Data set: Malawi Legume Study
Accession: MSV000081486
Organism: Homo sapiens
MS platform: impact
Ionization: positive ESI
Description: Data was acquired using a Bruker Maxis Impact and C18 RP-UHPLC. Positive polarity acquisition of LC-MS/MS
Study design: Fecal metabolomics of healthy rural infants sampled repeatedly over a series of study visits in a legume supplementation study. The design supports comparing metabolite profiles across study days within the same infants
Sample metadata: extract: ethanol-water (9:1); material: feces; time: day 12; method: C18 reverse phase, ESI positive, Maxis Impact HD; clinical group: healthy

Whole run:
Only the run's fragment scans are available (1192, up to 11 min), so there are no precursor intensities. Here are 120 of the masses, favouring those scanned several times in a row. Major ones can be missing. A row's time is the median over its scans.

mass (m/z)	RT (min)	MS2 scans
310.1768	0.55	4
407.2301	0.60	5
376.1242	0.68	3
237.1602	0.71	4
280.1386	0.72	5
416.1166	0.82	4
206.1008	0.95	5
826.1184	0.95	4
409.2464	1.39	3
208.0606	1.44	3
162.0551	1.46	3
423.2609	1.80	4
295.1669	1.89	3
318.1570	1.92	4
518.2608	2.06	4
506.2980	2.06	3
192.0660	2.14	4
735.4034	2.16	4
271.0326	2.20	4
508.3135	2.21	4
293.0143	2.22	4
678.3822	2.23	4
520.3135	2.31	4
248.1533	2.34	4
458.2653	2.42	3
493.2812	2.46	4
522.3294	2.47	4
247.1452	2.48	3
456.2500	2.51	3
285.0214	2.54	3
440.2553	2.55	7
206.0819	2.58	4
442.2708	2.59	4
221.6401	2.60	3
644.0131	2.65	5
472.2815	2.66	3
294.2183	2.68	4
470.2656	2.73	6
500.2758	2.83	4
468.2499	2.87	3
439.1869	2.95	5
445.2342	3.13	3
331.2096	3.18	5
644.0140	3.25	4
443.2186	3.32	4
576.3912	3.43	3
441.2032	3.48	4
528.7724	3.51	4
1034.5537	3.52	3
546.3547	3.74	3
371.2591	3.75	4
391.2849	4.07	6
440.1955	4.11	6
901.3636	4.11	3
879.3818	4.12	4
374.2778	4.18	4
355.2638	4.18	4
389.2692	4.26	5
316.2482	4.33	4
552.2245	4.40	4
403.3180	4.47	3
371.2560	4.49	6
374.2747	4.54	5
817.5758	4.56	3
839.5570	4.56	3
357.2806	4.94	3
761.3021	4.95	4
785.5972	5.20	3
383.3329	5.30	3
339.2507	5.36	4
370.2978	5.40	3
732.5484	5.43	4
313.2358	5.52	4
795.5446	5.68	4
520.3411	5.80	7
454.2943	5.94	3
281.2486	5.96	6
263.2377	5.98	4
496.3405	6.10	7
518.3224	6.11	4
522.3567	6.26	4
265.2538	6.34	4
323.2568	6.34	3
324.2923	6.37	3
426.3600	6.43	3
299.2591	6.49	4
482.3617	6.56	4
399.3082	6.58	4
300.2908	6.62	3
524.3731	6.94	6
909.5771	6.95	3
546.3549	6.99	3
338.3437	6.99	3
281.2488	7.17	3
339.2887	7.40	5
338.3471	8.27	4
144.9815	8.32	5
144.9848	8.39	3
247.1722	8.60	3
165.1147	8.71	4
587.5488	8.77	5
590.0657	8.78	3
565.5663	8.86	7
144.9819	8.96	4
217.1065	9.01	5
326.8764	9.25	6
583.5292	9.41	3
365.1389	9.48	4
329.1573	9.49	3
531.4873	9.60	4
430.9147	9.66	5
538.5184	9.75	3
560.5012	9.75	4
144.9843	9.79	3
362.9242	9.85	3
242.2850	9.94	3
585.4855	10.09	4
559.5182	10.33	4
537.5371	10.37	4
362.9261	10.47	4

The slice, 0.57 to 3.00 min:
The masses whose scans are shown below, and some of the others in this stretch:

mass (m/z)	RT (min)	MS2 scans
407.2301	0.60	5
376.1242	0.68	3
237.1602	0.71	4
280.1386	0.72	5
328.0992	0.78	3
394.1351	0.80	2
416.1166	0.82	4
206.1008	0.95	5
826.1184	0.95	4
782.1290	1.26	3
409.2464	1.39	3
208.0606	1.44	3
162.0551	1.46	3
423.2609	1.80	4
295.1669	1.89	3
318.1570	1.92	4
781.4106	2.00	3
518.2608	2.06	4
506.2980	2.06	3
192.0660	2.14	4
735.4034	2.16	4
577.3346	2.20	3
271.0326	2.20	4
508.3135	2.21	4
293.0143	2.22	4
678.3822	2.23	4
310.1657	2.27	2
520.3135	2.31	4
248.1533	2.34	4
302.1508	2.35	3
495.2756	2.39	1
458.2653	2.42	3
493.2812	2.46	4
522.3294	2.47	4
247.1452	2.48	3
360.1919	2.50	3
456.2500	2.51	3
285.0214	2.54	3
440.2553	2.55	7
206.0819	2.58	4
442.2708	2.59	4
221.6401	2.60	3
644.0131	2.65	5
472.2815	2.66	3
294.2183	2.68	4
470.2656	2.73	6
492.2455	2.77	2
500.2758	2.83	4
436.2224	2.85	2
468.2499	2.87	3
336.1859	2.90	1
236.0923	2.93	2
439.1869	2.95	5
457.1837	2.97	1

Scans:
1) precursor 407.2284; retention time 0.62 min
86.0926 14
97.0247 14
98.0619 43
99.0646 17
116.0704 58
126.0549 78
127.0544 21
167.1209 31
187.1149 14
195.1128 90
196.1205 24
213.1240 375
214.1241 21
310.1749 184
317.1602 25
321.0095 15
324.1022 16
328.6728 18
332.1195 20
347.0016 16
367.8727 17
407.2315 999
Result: C20H31N4O5+; most likely C20H30N4O5 as [M+H]+. No structure assigned. Confidence 0.94.
Chance of each structure for C20H30N4O5 [M+H]+: O=C(O)C1CCCN1C(=O)C1CCCN1C(=O)C1CCCN1C(=O)C1CCCN1 (in silico) 0.22 | O=C(OC(=O)C1CCCN1C(=O)C1CCCN1)C1CCCN1C(=O)C1CCCN1 0.04 | not listed 0.74
Fragment ions: 407.2315 precursor | 317.1602 C16H21N4O3+ (loss of C4H10O2) | 310.1749 C15H24N3O4+ (loss of C5H7NO) | 214.1241 C14H16NO+ | 213.1240 C10H17N2O3+ | 195.1128 C10H15N2O2+ | 127.0544 C10H7+ | 126.0549 C6H8NO2+ | 116.0704 C5H10NO2+ | 98.0619 C5H8NO+

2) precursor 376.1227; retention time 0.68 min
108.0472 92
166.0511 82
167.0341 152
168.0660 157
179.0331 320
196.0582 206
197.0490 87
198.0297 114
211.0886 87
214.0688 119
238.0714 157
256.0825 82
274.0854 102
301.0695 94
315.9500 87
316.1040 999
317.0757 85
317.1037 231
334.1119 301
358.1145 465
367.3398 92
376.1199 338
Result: Mass differences fit C2H2O to 334.1119, C6H10O5 to 214.0688, C6H12O6 to 196.0582. Candidate ion formulas, none certain: C18H20FN3O3P+ 0.46. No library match.

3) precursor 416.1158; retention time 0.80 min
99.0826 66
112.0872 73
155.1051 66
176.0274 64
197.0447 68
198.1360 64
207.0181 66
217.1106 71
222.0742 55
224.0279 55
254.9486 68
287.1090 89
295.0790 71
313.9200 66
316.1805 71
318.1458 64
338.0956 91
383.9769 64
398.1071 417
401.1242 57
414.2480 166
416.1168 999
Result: C15H23NNaO11+; most likely C15H23NO11 as [M+Na]+. No structure assigned. Another ion of the same compound would help confirm this. Confidence 0.92.
Fragment ions: 416.1168 precursor | 398.1071 C15H21NNaO10+ (loss of H2O) | 287.1090 C11H20NaO7+ | 197.0447 C9H9O5+

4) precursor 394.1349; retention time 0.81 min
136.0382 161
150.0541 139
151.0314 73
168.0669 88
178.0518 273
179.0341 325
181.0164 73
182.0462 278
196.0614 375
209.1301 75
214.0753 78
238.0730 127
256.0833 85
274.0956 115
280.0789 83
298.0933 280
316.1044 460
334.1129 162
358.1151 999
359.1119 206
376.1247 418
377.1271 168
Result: Appears at about the same time as scan 3, and the two masses fit one molecule, C15H23NO11, as [M+Na]+ there and [M+H]+ here. So this ion is probably C15H24NO11+.
Chance of each structure for C15H23NO11 [M+H]+: CC(=O)NC1C(O)CC(O)(C(=O)O)OC1C(OC(C)=O)C(O)COC(C)=O 0.18 | CC(=O)NC1C(O)CC(O)(C(=O)O)OC1C(O)C(COC(C)=O)OC(C)=O 0.07 | CC(=O)NC(C(O)CC(=O)C(=O)O)C(O)C(OC(C)=O)C(O)COC(C)=O 0.04 | not listed 0.71
Fragment ions: 376.1247 C15H22NO10+ (loss of H2O) | 358.1151 C15H20NO9+ (loss of 2 H2O) | 334.1129 C13H20NO9+ (loss of C2H4O2) | 316.1044 C13H18NO8+ (loss of C2H6O3) | 298.0933 C13H16NO7+ | 256.0833 C11H14NO6+ | 196.0614 C9H10NO4+ | 182.0462 C8H8NO4+ | 179.0341 C9H7O4+ | 178.0518 C9H8NO3+ | 168.0669 C8H10NO3+ | 150.0541 C8H8NO2+ | 136.0382 C7H6NO2+

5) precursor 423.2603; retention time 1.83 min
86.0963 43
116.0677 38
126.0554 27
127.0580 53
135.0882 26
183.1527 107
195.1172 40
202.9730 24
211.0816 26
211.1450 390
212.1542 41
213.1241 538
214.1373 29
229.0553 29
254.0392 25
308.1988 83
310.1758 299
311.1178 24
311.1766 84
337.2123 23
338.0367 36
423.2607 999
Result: C21H35N4O5+; most likely C21H34N4O5 as [M+H]+. No structure assigned. Confidence 0.93. Likely class: Polypeptides.
Chance of each structure for C21H34N4O5 [M+H]+: CC(C)CC(N)C(=O)N1CCCC1C(=O)N1CCCC1C(=O)N1CCCC1C(=O)O (in silico) 0.12 | CCC(C)C(N)C(=O)N1CCCC1C(=O)N1CCCC1C(=O)N1CCCC1C(=O)O (in silico) 0.09 | not listed 0.79
Fragment ions: 423.2607 precursor | 337.2123 C18H29N2O4+ (loss of C3H6N2O) | 310.1758 C15H24N3O4+ | 308.1988 C16H26N3O3+ | 229.0553 C7H9N4O5+ | 213.1241 C10H17N2O3+ | 211.1450 C11H19N2O2+ | 211.0816 C8H11N4O3+ | 195.1172 C15H15+ | 126.0554 C6H8NO2+ | 86.0963 C5H12N+

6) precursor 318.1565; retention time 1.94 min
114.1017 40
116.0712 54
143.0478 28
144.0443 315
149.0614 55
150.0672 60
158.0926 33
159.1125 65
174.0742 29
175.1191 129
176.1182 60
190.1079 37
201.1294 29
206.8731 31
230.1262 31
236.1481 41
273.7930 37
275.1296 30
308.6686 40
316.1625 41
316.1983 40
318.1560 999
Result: Low-mass fragments fit 116.0712 C5H10NO2+. No confident formula. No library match.

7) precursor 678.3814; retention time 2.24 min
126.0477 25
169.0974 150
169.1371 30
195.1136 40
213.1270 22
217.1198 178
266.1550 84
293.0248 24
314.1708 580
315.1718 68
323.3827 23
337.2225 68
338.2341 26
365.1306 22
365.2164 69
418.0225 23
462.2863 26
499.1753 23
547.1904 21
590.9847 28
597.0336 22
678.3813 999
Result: C32H52N7O9+; most likely C32H51N7O9 as [M+H]+. No structure assigned. Confidence 0.93. Likely class: Polypeptides.
Chance of each structure for C32H51N7O9 [M+H]+: CC(N)C(=O)N1CCCC1C(=O)N1CCCC1C(=O)NC(C(=O)N1CCCC1C(=O)N1CCCC1C(=O)NC(C(=O)O)C(C)O)C(C)C (in silico) 0.20 | not listed 0.80
Fragment ions: 678.3813 precursor | 195.1136 C10H15N2O2+ | 169.0974 C8H13N2O2+

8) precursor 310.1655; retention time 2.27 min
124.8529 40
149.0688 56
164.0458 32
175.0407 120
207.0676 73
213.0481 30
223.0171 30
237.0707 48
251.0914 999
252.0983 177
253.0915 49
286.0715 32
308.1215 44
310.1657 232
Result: [M]+ of C16H24NO5: Sinapine, COc1cc(C=CC(=O)OCC[N+](C)(C)C)cc(OC)c1O. Confidence 0.91. Likely class: Cinnamic acids and derivatives.
Chance of each structure for C16H24NO5 [M]+: Sinapine, COc1cc(C=CC(=O)OCC[N+](C)(C)C)cc(OC)c1O 0.91 | not listed 0.09
Fragment ions: 310.1657 precursor | 251.0914 C13H15O5+ from *CCOC(=O)C=Cc1cc(OC)c(O)c(OC)c1

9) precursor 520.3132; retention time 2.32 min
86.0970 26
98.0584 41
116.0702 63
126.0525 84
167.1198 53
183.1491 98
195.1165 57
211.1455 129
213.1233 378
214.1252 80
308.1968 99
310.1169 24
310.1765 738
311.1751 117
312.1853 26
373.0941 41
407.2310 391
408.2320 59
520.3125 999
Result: C26H42N5O6+; most likely C26H41N5O6 as [M+H]+. No structure assigned. Confidence 0.97. Likely class: Polypeptides.
Chance of each structure for C26H41N5O6 [M+H]+: CCC(C)C(N)C(=O)N1CCCC1C(=O)N1CCCC1C(=O)N1CCCC1C(=O)N1CCCC1C(=O)O (in silico) 0.12 | CC(C)CC(N)C(=O)N1CCCC1C(=O)N1CCCC1C(=O)N1CCCC1C(=O)N1CCCC1C(=O)O (in silico) 0.08 | not listed 0.80
Fragment ions: 520.3125 precursor | 311.1751 C19H23N2O2+ | 310.1765 C15H24N3O4+ | 308.1968 C16H26N3O3+ | 213.1233 C10H17N2O3+ | 211.1455 C11H19N2O2+ | 195.1165 C15H15+ | 183.1491 C10H19N2O+ | 167.1198 C9H15N2O+ | 116.0702 C5H10NO2+

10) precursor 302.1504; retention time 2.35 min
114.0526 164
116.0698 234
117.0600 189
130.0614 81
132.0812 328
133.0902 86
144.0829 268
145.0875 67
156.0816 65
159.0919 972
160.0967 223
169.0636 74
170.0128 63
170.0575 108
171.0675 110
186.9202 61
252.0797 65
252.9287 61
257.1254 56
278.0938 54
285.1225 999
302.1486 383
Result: trp-pro, NC(Cc1c[nH]c2ccccc12)C(=O)N1CCCC1C(=O)O or a close isomer (C16H19N3O3, [M+H]+). Confidence 0.98. Likely class: Carboxylic acids and derivatives.
Fragment ions: 302.1486 precursor | 285.1225 C16H17N2O3+ (loss of NH3) | 170.0575 C6H8N3O3+ | 159.0919 C10H11N2+ | 156.0816 C11H10N+ | 132.0812 C9H10N+ | 130.0614 C4H8N3O2+ | 116.0698 C5H10NO2+

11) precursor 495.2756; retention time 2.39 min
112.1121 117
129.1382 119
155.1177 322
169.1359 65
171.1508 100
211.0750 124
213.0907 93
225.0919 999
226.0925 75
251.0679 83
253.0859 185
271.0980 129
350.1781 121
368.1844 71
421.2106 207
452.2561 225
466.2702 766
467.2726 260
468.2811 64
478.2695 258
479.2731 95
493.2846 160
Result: Low-mass fragments fit 129.1382 C7H17N2+, 112.1121 C7H14N+. No confident formula. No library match.

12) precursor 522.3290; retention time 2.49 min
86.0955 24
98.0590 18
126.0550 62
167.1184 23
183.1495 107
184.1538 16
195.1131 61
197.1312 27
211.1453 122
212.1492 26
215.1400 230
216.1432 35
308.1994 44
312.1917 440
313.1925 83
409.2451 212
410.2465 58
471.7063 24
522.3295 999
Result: C26H44N5O6+; most likely C26H43N5O6 as [M+H]+. No structure assigned. Confidence 0.97. Likely class: Polypeptides.
Chance of each structure for C26H43N5O6 [M+H]+: CCC(C)C(N)C(=O)N1CCCC1C(=O)N1CCCC1C(=O)N1CCCC1C(=O)NC(C(=O)O)C(C)C (in silico) 0.08 | CC(C)CC(N)C(=O)N1CCCC1C(=O)N1CCCC1C(=O)N1CCCC1C(=O)NC(C(=O)O)C(C)C (in silico) 0.08 | not listed 0.84
Fragment ions: 522.3295 precursor | 312.1917 C15H26N3O4+ | 308.1994 C16H26N3O3+ | 215.1400 C10H19N2O3+ | 211.1453 C11H19N2O2+ | 197.1312 C15H17+ | 195.1131 C10H15N2O2+ | 183.1495 C10H19N2O+ | 167.1184 C9H15N2O+ | 126.0550 C6H8NO2+ | 86.0955 C5H12N+

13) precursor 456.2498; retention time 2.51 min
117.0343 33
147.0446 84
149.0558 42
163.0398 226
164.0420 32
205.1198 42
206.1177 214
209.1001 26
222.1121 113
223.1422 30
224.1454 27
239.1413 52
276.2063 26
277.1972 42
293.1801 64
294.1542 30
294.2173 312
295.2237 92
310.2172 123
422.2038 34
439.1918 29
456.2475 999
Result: C25H34N3O5+; most likely C25H33N3O5 as [M+H]+. No structure assigned. Confidence 0.93.
Fragment ions: 456.2475 precursor | 422.2038 C24H28N3O4+ | 310.2172 C21H28NO+ | 294.2173 C16H28N3O2+ | 277.1972 C21H25+ | 276.2063 C16H26N3O+ | 224.1454 C16H18N+ | 222.1121 C12H16NO3+ | 206.1177 C12H16NO2+ | 205.1198 C8H17N2O4+ | 163.0398 C9H7O3+ | 149.0558 C4H9N2O4+ | 147.0446 C9H7O2+ | 117.0343 C8H5O+

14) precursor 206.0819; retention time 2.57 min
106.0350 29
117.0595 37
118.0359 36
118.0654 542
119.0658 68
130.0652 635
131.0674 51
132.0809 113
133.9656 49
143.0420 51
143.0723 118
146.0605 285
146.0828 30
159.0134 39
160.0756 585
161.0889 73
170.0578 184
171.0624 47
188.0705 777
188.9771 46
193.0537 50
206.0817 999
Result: C11H11NO3, seen as [M+H]+. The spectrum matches Indolelactic acid, O=C(O)C(O)Cc1c[nH]c2ccccc12 (MSI level 2). Regioisomers cannot be ruled out by MS2. (Indoles and derivatives).
Fragment ions: 206.0817 precursor | 188.0705 C11H10NO2+ (loss of H2O) | 160.0756 C10H10NO+ (loss of CH2O2) | 146.0605 C9H8NO+ (loss of C2H4O2) | 132.0809 C9H10N+ from *Cc1c[nH]c2ccccc12 | 130.0652 C9H8N+ indolylmethyl (quinolinium) | 118.0654 C8H8N+ from *c1c[nH]c2ccccc12

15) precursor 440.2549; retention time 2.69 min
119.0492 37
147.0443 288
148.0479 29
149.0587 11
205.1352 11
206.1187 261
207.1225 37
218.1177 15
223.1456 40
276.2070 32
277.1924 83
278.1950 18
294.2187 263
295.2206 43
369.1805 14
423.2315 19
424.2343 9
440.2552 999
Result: Level 3: related to the [M+H]+ ion of Dicoumaroyl Spermidine, O=C(C=Cc1ccc(O)cc1)NCCCCNCCCNC(=O)C=Cc1ccc(O)cc1, with +H2 (+2.0157 Da). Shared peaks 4, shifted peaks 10. Likely C25H33N3O4, observed as [M+H]+. Probably two more hydrogens (a reduced form); the site is not known. Treat the relationship as a lead only.
Fragment ions: 440.2552 precursor | 276.2070 C16H26N3O+ | 223.1456 C12H19N2O2+ | 206.1187 C12H16NO2+ | 205.1352 C12H17N2O+ | 149.0587 C9H9O2+ | 147.0443 C9H7O2+ | 119.0492 C8H7O+

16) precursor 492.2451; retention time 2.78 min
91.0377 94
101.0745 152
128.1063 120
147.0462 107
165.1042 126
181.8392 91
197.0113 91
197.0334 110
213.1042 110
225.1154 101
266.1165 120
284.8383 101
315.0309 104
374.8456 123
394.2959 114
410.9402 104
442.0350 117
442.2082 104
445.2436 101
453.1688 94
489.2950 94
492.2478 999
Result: Tentative composition C23H34N5O7+. This scan alone may not settle the call.

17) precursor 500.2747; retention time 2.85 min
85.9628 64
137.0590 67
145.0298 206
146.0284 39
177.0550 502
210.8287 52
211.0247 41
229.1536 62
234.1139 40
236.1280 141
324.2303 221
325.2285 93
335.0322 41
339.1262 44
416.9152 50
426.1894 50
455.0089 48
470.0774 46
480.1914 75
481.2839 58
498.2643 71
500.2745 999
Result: C27H38N3O6+; most likely C27H37N3O6 as [M+H]+. No structure assigned. Confidence 0.81.
Chance of each structure for C27H37N3O6 [M+H]+: COc1cc(C=CC(=O)NCCCCNCCCNC(=O)CCc2ccc(O)c(OC)c2)ccc1O (in silico) 0.11 | COc1cc(C=CC(=O)NCCCCNCCCNC(O)C=Cc2ccc(O)c(OC)c2)ccc1O 0.10 | COc1cc(C=CC(=O)NCCCNCCCCNC(=O)CCc2ccc(O)c(OC)c2)ccc1O (in silico) 0.04 | not listed 0.75
Fragment ions: 500.2745 precursor | 426.1894 C24H28NO6+ (loss of C3H10N2) | 339.1262 C20H19O5+ | 325.2285 C21H29N2O+ | 236.1280 C13H18NO3+ | 234.1139 C13H16NO3+ | 229.1536 C11H21N2O3+ | 211.0247 C9H7O6+ | 177.0550 C10H9O3+ | 145.0298 C9H5O2+ | 137.0590 C8H9O2+

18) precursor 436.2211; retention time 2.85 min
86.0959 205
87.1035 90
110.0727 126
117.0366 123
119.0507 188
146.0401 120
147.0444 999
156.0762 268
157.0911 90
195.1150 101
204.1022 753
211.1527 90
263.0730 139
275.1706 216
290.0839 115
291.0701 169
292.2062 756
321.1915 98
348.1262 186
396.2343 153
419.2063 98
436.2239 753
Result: The ion is C25H30N3O4+. This scan alone may not settle the call. Confidence 0.94.
Fragment ions: 436.2239 precursor | 348.1262 C21H18NO4+ (loss of C4H12N2) | 292.2062 C21H26N+ | 290.0839 C18H12NO3+ | 263.0730 C17H11O3+ | 204.1022 C12H14NO2+ | 156.0762 C6H10N3O2+ | 147.0444 C9H7O2+ | 119.0507 C8H7O+ | 86.0959 C5H12N+

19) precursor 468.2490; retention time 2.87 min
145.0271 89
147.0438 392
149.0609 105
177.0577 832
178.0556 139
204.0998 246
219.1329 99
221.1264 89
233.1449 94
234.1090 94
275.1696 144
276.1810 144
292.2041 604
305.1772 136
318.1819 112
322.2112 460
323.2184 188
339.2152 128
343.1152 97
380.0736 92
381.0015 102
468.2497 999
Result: Tentatively COc1cc(C=CC(=O)NCCCCNCCCNC(=O)C=Cc2ccc(O)cc2)ccc1O or a related isomer (C26H33N3O5, [M+H]+). Confidence 0.51.
Chance of each structure for C26H33N3O5 [M+H]+: COc1cc(C=CC(=O)NCCCCNCCCNC(=O)C=Cc2ccc(O)cc2)ccc1O 0.36 | COc1cc(C=CC(=O)N(CCCCN)CCCNC(=O)C=Cc2ccc(O)cc2)ccc1O 0.11 | COc1cc(C=CC(=O)NCCCNCCCCNC(=O)C=Cc2ccc(O)cc2)ccc1O 0.09 | COc1cc(C=CC(=O)NCCCN(CCCCN)C(=O)C=Cc2ccc(O)cc2)ccc1O 0.08 | COc1cc(C=CC(=O)NCCCCN(CCCN)C(=O)C=Cc2ccc(O)cc2)ccc1O 0.07 | not listed 0.29
Fragment ions: 468.2497 precursor | 322.2112 C17H28N3O3+ | 276.1810 C13H26NO5+ | 234.1090 C8H16N3O5+ | 219.1329 C9H19N2O4+ | 149.0609 C9H9O2+ | 147.0438 C9H7O2+

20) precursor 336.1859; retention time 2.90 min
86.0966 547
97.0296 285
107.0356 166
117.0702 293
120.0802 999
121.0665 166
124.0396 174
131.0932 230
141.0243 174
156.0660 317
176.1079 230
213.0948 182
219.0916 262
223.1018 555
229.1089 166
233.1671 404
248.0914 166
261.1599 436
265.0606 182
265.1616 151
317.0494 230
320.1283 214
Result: Low-mass fragments fit 86.0966 C5H12N+. Possible markers: 86.0966 (leucine or isoleucine immonium). No confident formula. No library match.

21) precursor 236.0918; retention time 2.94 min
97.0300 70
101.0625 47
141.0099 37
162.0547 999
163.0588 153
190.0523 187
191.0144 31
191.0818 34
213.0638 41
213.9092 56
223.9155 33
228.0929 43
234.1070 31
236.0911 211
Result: C12H14NO4+; most likely C12H13NO4 as [M+H]+. No structure assigned. This scan alone may not settle the call. Confidence 0.90.
Fragment ions: 236.0911 precursor | 162.0547 C9H8NO2+ (loss of C3H6O2) | 97.0300 C5H5O2+

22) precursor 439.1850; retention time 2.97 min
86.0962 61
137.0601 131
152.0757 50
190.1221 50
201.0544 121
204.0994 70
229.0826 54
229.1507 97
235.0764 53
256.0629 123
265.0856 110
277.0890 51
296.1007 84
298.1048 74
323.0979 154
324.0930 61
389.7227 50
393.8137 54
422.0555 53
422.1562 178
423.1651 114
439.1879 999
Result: Tentative composition C24H27N2O6+. This scan alone may not settle the call. Confidence 0.70.
Fragment ions: 439.1879 precursor | 422.1562 C24H24NO6+ (loss of NH3) | 298.1048 C17H16NO4+ | 265.0856 C17H13O3+ | 256.0629 C14H10NO4+ | 235.0764 C16H11O2+ | 229.0826 C9H13N2O5+ | 201.0544 C12H9O3+ | 190.1221 C12H16NO+ | 137.0601 C8H9O2+ | 86.0962 C5H12N+

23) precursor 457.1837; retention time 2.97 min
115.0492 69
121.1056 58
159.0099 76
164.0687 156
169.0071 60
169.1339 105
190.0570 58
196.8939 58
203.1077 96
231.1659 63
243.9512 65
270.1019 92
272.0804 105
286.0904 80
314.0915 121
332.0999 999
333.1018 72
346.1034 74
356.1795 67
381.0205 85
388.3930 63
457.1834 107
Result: Tentative composition C20H29N2O10+. The call may need more than this one scan. Confidence 0.56.
Fragment ions: 457.1834 precursor | 332.0999 C13H18NO9+ | 286.0904 C12H16NO7+ | 203.1077 C13H15O2+ | 169.1339 C9H17N2O+ | 115.0492 C4H7N2O2+

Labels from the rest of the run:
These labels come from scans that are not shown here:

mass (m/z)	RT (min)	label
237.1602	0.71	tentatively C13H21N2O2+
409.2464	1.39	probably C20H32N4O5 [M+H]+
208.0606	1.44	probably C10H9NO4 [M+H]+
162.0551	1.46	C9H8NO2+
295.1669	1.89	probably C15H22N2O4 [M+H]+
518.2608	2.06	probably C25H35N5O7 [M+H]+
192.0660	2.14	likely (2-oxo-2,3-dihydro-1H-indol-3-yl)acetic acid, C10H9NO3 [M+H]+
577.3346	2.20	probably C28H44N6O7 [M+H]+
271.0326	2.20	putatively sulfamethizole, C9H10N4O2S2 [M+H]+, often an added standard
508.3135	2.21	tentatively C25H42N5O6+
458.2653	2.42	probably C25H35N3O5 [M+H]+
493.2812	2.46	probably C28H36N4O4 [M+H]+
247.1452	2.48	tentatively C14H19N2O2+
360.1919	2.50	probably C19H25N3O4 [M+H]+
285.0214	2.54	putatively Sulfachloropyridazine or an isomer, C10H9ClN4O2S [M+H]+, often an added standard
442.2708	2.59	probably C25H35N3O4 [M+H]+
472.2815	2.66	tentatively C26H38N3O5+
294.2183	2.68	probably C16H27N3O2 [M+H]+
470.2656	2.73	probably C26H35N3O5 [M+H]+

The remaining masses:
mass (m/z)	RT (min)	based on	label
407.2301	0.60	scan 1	probably C20H30N4O5 [M+H]+
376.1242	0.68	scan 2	unknown
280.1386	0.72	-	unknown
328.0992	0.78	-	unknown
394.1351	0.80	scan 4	probably C15H23NO11 [M+H]+
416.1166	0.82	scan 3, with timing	probably [M+Na]+ of the molecule that gives 394.1351 (C15H23NO11)
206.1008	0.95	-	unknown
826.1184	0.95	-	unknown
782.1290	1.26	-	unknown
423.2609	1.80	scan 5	probably C21H34N4O5 [M+H]+
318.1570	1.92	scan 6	unknown
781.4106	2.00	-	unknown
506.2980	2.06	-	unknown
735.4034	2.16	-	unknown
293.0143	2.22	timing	probably [M+Na]+ of the molecule that gives 271.0326 (putatively sulfamethizole), often an added standard
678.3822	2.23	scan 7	probably C32H51N7O9 [M+H]+
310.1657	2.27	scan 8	Sinapine, C16H24NO5 [M]+
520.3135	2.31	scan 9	probably C26H41N5O6 [M+H]+
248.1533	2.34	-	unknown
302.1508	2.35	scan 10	trp-pro or an isomer, C16H19N3O3 [M+H]+
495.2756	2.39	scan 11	unknown
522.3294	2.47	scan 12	probably C26H43N5O6 [M+H]+
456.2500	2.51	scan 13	probably C25H33N3O5 [M+H]+
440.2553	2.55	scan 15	probably C25H33N3O4 [M+H]+
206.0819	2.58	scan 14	putatively Indolelactic acid, C11H11NO3 [M+H]+
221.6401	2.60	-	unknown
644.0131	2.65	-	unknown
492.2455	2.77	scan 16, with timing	tentatively C23H34N5O7+, though it may just be [M+Na]+ of the molecule that gives 470.2656 (C26H35N3O5)
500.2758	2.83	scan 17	probably C27H37N3O6 [M+H]+
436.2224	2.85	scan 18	probably C25H30N3O4+
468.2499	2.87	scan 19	tentatively COc1cc(C=CC(=O)NCCCCNCCCNC(=O)C=Cc2ccc(O)cc2)ccc1O or an isomer, C26H33N3O5 [M+H]+
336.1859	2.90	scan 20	unknown
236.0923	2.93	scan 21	probably C12H13NO4 [M+H]+
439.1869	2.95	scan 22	tentatively C24H27N2O6+
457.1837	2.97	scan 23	tentatively C20H29N2O10+

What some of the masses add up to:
- At 0.80 min, 2 masses probably come from one molecule, C15H23NO11: 394.1351 [M+H]+ and 416.1166 [M+Na]+.
- At 2.20 min, 2 masses probably come from one molecule, putatively sulfamethizole (C9H10N4O2S2), often an added standard: 271.0326 [M+H]+ and 293.0143 [M+Na]+.